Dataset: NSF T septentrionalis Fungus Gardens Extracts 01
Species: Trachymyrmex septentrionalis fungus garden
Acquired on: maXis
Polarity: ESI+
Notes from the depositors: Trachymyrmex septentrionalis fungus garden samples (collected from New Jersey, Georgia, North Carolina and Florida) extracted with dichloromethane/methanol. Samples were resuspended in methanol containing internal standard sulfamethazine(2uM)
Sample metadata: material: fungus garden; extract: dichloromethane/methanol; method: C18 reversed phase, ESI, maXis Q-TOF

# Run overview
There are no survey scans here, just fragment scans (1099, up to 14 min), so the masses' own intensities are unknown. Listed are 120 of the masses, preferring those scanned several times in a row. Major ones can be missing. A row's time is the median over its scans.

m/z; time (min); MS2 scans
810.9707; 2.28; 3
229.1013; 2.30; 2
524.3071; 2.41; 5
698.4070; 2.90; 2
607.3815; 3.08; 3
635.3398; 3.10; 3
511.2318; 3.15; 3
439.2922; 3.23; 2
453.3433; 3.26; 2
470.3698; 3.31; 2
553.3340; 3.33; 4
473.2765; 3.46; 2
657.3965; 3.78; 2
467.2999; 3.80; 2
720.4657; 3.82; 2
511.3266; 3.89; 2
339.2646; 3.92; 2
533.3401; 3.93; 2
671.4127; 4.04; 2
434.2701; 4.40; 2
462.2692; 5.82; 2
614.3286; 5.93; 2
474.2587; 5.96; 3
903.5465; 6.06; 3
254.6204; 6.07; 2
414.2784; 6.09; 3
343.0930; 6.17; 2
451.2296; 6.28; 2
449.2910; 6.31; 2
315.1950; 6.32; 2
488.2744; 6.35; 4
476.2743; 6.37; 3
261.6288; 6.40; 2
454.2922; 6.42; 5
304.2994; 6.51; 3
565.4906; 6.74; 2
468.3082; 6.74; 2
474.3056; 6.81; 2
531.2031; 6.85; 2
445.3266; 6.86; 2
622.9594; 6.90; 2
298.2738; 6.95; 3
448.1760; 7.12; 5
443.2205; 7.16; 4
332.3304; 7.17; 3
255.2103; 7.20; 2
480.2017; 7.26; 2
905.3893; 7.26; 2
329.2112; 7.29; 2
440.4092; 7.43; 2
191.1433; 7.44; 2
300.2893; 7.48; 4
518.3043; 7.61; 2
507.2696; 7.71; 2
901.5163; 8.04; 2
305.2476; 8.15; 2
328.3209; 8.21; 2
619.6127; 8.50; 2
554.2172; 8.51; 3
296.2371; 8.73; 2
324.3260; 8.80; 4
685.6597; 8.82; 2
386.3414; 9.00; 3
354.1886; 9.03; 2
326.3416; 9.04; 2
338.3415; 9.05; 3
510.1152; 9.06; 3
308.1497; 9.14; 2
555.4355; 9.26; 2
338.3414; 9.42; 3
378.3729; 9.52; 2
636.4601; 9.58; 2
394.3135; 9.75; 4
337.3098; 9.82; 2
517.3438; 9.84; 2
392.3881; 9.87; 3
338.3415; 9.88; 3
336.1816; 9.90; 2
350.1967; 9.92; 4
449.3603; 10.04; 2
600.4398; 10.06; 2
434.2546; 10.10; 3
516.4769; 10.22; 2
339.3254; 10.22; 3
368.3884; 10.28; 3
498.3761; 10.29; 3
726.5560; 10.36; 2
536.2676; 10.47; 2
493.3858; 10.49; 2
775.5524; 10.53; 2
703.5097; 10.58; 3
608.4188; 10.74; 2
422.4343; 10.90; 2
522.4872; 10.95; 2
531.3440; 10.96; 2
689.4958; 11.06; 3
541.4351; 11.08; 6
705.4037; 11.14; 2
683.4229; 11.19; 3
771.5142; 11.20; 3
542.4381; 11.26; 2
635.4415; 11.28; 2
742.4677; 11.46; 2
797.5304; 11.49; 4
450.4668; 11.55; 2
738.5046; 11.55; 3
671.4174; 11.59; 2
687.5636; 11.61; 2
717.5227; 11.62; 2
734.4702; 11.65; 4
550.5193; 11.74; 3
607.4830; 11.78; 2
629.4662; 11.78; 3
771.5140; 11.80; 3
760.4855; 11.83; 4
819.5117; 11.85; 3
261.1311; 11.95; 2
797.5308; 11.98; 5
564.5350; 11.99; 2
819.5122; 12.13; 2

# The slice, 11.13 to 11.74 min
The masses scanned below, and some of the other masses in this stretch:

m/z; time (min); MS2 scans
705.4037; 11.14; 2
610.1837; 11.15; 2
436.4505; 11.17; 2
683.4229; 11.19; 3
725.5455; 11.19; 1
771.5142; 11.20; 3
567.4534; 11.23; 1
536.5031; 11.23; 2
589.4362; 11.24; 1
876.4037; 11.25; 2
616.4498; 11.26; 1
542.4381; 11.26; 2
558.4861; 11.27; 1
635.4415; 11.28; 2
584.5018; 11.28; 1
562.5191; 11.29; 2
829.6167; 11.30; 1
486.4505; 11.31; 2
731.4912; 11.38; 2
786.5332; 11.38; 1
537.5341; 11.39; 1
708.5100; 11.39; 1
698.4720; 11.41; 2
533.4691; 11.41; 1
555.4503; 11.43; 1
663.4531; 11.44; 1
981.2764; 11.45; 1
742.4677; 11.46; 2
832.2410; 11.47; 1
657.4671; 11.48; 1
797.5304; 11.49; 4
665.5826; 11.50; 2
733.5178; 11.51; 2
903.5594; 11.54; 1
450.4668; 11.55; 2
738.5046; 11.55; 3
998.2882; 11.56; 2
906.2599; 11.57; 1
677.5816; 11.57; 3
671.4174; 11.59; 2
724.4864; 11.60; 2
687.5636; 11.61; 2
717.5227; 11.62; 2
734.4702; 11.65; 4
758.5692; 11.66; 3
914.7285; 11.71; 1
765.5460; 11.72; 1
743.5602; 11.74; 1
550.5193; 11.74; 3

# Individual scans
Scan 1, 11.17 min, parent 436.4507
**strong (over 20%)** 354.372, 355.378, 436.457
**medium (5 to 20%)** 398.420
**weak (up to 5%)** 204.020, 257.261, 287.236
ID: Ion formula C29H58NO+; adduct and structure open. A better scan would help confirm this.
Fragment ions:
m/z 354.372 C23H48NO+ (loss of C6H10)

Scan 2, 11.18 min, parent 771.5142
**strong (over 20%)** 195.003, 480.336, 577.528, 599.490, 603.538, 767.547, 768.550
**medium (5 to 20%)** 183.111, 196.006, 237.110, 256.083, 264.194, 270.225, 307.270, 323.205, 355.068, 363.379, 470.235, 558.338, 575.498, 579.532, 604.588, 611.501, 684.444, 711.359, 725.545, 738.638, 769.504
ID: Tentative composition C40H77NaO10P+.

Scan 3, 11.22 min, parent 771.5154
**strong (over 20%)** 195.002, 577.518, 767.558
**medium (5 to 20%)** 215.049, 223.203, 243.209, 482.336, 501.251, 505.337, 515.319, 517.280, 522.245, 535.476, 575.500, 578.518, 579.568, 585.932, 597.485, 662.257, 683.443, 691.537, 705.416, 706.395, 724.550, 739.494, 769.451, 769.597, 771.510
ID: Tentative composition C40H77NaO10P+. Likely class: Glycerophospholipids.
Fragment ions:
m/z 195.002 C3H9NaO6P+
m/z 223.203 C13H28NaO+
m/z 243.209 C18H27+
m/z 575.500 C35H68NaO4+ (loss of C5H9O6P)
m/z 579.568 C38H75O3+ (loss of C2H2NaO7P)
m/z 771.510 precursor

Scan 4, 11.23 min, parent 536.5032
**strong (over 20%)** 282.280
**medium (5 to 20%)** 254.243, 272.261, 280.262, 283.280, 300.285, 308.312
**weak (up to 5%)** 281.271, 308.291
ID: Tentative composition C34H66NO3+.
Fragment ions:
m/z 282.280 C18H36NO+

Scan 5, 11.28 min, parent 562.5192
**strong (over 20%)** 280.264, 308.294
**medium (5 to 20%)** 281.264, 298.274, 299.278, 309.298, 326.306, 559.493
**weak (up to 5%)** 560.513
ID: Tentative composition C36H68NO3+.
Fragment ions:
m/z 280.264 C18H34NO+
m/z 298.274 C18H36NO2+
m/z 308.294 C20H38NO+
m/z 326.306 C20H40NO2+

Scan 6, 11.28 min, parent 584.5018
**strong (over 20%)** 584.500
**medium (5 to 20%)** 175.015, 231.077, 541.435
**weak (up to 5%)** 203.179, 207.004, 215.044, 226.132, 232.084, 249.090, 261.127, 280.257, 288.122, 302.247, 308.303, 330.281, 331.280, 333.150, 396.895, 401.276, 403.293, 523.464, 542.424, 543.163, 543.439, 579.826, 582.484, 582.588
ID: Tentative composition C36H67NNaO3+. Another ion of the same compound would help confirm this.

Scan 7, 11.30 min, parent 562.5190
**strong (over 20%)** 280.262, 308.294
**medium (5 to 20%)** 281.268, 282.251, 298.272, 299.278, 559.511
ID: Formula candidates: C36H68NO3+, score 0.70. Top candidate: [M+H]+ of C36H67NO3. Assuming C36H68NO3+: peaks explained: 308.294 C20H38NO+, 280.262 C18H34NO+.

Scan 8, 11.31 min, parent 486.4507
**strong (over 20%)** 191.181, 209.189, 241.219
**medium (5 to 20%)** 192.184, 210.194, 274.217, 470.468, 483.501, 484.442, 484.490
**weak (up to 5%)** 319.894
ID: Ion formula C29H60NO4+; adduct and structure open.

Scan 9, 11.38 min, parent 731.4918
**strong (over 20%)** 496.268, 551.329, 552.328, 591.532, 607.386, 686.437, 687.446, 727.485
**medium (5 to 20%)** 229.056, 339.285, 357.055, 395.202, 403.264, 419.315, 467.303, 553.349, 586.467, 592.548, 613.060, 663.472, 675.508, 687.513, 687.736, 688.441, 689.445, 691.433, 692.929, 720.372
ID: Losses from the precursor: C3H6 to 689.445, C2H7N to 686.437.

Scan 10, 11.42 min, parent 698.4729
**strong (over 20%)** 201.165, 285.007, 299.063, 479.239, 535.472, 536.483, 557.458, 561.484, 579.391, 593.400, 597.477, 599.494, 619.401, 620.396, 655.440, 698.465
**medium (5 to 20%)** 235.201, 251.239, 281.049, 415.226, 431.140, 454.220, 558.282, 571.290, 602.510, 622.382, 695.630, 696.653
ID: Lipid: PE 33:4 (C38H68NO8P, [M+H]+). Only the total of carbons and double bonds is known.
Fragment ions:
m/z 415.226 C21H36O6P+
m/z 535.472 C34H63O4+ (loss of C4H6NO4P)
m/z 536.483 C37H62NO+
m/z 557.458 C36H61O4+ (loss of C2H8NO4P)
m/z 593.400 C37H56NO3P+•
m/z 597.477 C38H63NO4+•
m/z 619.401 C35H58NO6P+•

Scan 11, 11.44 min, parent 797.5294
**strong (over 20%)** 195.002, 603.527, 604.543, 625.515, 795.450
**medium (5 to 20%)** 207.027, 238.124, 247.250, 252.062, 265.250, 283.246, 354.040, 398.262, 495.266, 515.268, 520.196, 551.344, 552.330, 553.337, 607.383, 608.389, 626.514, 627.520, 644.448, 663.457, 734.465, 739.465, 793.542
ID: Ion C42H79NaO10P+, likely [M+Na]+ of C42H79O10P; structure open. Likely class: Glycerophospholipids.
Fragment ions:
m/z 195.002 C3H9NaO6P+
m/z 252.062 C12H12O6+•
m/z 265.250 C16H34NaO+
m/z 551.344 C29H53NaO6P+
m/z 604.543 C39H72O4+•
m/z 627.520 C37H71O7+ (loss of C5H8NaO3P)

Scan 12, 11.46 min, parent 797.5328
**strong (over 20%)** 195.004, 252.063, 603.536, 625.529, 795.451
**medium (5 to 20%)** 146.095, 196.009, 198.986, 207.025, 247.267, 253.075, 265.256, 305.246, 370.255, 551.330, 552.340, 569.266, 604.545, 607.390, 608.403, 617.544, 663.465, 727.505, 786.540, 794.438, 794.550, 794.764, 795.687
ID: Ion C42H79NaO10P+, likely [M+Na]+ of C42H79O10P; structure open. Likely class: Glycerophospholipids. A better scan would help confirm this.
Fragment ions:
m/z 252.063 C12H12O6+•
m/z 551.330 C25H53NaO9P+
m/z 603.536 C39H71O4+ (loss of C3H8NaO6P)
m/z 604.545 C39H72O4+•

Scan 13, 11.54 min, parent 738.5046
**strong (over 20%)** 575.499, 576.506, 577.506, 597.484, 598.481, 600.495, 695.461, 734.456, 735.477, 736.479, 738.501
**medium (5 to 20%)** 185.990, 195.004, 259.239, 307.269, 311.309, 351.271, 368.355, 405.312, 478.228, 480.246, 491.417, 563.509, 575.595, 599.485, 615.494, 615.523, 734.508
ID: Tentative composition C39H74NNaO8P+. Likely class: Glycerophospholipids.
Fragment ions:
m/z 195.004 C3H9NaO6P+
m/z 480.246 C23H40NNaO6P+
m/z 575.499 C35H68NaO4+ (loss of C4H6NO4P)
m/z 597.484 C37H66NaO4+ (loss of C2H8NO4P)
m/z 615.494 C37H68NaO5+ (loss of C2H6NO3P)
m/z 695.461 C37H69NaO8P+ (loss of C2H5N)
m/z 738.501 precursor

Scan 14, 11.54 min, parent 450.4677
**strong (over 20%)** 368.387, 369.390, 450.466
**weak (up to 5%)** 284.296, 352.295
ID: Ion C30H60NO+, likely [M+H]+ of C30H59NO; structure open. A better scan would help confirm this.
Fragment ions:
m/z 368.387 C24H50NO+ (loss of C6H10)
m/z 450.466 precursor

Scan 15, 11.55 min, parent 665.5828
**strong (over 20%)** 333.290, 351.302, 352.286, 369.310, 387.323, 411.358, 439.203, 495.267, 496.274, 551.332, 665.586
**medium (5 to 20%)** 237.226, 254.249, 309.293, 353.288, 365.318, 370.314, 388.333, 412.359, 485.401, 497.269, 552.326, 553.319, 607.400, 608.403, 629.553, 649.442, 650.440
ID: Tentative composition C40H77N2O5+. A better scan would help confirm this.
Fragment ions:
m/z 254.249 C16H32NO+
m/z 333.290 C21H37N2O+
m/z 351.302 C21H39N2O2+
m/z 352.286 C21H38NO3+
m/z 365.318 C22H41N2O2+
m/z 369.310 C21H41N2O3+
m/z 387.323 C21H43N2O4+
m/z 411.358 C24H47N2O3+
m/z 665.586 precursor

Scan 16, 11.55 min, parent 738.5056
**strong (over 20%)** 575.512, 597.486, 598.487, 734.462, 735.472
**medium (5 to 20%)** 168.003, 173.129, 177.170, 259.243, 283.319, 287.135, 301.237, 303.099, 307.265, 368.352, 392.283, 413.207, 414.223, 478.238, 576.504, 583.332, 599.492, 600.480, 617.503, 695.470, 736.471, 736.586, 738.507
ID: [M+H]+ of PE 36:5, C41H72NO8P (rule-based lipid annotation).
Fragment ions:
m/z 259.243 C19H31+
m/z 301.237 C17H33O4+
m/z 303.099 C13H20O6P+
m/z 368.352 C23H46NO2+
m/z 413.207 C21H34O6P+
m/z 597.486 C39H65O4+ (loss of C2H8NO4P)
m/z 617.503 C39H70O3P+ (loss of C2H3NO5)
m/z 738.507 precursor

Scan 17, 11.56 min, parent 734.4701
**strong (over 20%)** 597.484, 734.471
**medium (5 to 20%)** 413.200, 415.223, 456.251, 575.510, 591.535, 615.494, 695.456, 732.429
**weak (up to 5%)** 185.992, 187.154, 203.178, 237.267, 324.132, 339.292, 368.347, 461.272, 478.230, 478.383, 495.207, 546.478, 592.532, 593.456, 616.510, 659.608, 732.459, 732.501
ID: Tentative composition C39H70NNaO8P+. Another ion of the same compound would help confirm this.

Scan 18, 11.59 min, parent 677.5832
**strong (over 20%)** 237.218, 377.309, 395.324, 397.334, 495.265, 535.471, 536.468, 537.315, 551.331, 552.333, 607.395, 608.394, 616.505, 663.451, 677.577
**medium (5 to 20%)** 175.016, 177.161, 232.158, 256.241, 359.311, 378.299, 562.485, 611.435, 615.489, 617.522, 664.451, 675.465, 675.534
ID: Tentative composition C46H77O3+. A better scan would help confirm this. Much of the strong signal is not assigned to this ion.

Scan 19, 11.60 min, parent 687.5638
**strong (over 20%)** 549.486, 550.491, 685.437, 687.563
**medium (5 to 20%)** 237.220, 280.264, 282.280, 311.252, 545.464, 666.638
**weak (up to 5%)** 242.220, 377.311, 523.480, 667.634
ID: Tentative composition C40H76N2NaO5+. Another ion of the same compound would help confirm this.
Fragment ions:
m/z 237.220 C16H29O+
m/z 280.264 C18H34NO+
m/z 282.280 C18H36NO+
m/z 523.480 C30H64N2NaO3+ (loss of C10H12O2)
m/z 545.464 C32H62N2NaO3+ (loss of C8H14O2)
m/z 687.563 precursor

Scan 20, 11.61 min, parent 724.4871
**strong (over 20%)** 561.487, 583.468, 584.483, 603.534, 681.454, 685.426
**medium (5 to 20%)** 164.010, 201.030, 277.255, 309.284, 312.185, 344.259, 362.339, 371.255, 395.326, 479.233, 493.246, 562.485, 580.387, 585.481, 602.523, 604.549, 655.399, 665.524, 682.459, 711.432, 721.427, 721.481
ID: Ion C38H72NNaO8P+, likely [M+Na]+ of C38H72NO8P; structure open. Likely class: Glycerophospholipids.
Fragment ions:
m/z 344.259 C22H34NO2+
m/z 362.339 C22H45NNaO+
m/z 583.468 C36H64NaO4+ (loss of C2H8NO4P)
m/z 603.534 C37H72NaO4+ (loss of CNO4P)

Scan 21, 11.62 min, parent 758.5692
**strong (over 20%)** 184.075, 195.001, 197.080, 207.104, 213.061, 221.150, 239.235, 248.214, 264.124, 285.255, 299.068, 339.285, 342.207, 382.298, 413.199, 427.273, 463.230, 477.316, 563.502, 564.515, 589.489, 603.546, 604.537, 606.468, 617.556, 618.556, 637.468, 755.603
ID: Tentative composition C42H81NO8P+.

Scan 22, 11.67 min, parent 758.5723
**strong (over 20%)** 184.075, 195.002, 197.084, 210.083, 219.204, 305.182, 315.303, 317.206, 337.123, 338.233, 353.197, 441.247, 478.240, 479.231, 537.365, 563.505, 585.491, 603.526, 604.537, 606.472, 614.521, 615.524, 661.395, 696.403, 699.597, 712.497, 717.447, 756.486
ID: Tentative composition C42H81NO8P+. A better scan would help confirm this.

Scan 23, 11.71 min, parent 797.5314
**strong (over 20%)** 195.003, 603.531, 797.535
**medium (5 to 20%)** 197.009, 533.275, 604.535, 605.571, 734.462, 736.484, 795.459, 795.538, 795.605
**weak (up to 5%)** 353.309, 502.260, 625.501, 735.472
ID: Tentative composition C42H79NaO10P+.
Fragment ions:
m/z 195.003 C3H9NaO6P+
m/z 797.535 precursor

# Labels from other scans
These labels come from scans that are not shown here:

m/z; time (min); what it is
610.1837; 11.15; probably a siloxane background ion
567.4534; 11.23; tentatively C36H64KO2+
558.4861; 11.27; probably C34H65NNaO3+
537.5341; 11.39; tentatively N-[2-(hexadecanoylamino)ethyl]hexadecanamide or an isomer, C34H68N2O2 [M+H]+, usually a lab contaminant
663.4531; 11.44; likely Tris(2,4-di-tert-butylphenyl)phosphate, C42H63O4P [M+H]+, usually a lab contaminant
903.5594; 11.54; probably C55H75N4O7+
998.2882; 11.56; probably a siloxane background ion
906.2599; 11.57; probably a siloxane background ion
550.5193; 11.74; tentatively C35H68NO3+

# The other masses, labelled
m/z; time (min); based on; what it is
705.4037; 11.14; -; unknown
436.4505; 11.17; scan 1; probably C29H58NO+
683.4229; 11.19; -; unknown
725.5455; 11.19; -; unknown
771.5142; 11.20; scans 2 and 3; tentatively C40H77NaO10P+
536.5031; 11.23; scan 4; tentatively C34H66NO3+
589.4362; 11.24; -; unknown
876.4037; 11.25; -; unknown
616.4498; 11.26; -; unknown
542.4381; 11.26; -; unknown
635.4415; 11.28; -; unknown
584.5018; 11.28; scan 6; tentatively C36H67NNaO3+
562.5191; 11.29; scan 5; tentatively C36H68NO3+
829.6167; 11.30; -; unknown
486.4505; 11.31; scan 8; probably C29H60NO4+
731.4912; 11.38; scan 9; unknown
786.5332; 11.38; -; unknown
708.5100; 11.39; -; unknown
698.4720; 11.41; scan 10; PE 33:4, C38H68NO8P [M+H]+
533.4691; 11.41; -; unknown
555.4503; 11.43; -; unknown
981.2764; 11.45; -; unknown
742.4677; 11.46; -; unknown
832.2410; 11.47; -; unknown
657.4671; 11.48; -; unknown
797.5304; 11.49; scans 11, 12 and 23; probably C42H79O10P [M+Na]+
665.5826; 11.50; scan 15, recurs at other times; tentatively C40H77N2O5+ (perhaps background, or a peak's tail)
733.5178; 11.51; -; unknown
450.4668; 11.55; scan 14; probably C30H59NO [M+H]+
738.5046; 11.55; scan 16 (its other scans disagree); PE 36:5, C41H72NO8P [M+H]+
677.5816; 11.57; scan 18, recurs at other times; tentatively C46H77O3+ (the spectrum may be mixed) (perhaps background, or a peak's tail)
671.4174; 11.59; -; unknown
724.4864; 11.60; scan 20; probably C38H72NO8P [M+Na]+
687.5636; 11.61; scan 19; tentatively C40H76N2NaO5+
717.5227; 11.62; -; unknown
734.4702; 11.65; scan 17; tentatively C39H70NNaO8P+
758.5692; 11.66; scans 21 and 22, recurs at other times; tentatively C42H81NO8P+ (perhaps background, or a peak's tail)
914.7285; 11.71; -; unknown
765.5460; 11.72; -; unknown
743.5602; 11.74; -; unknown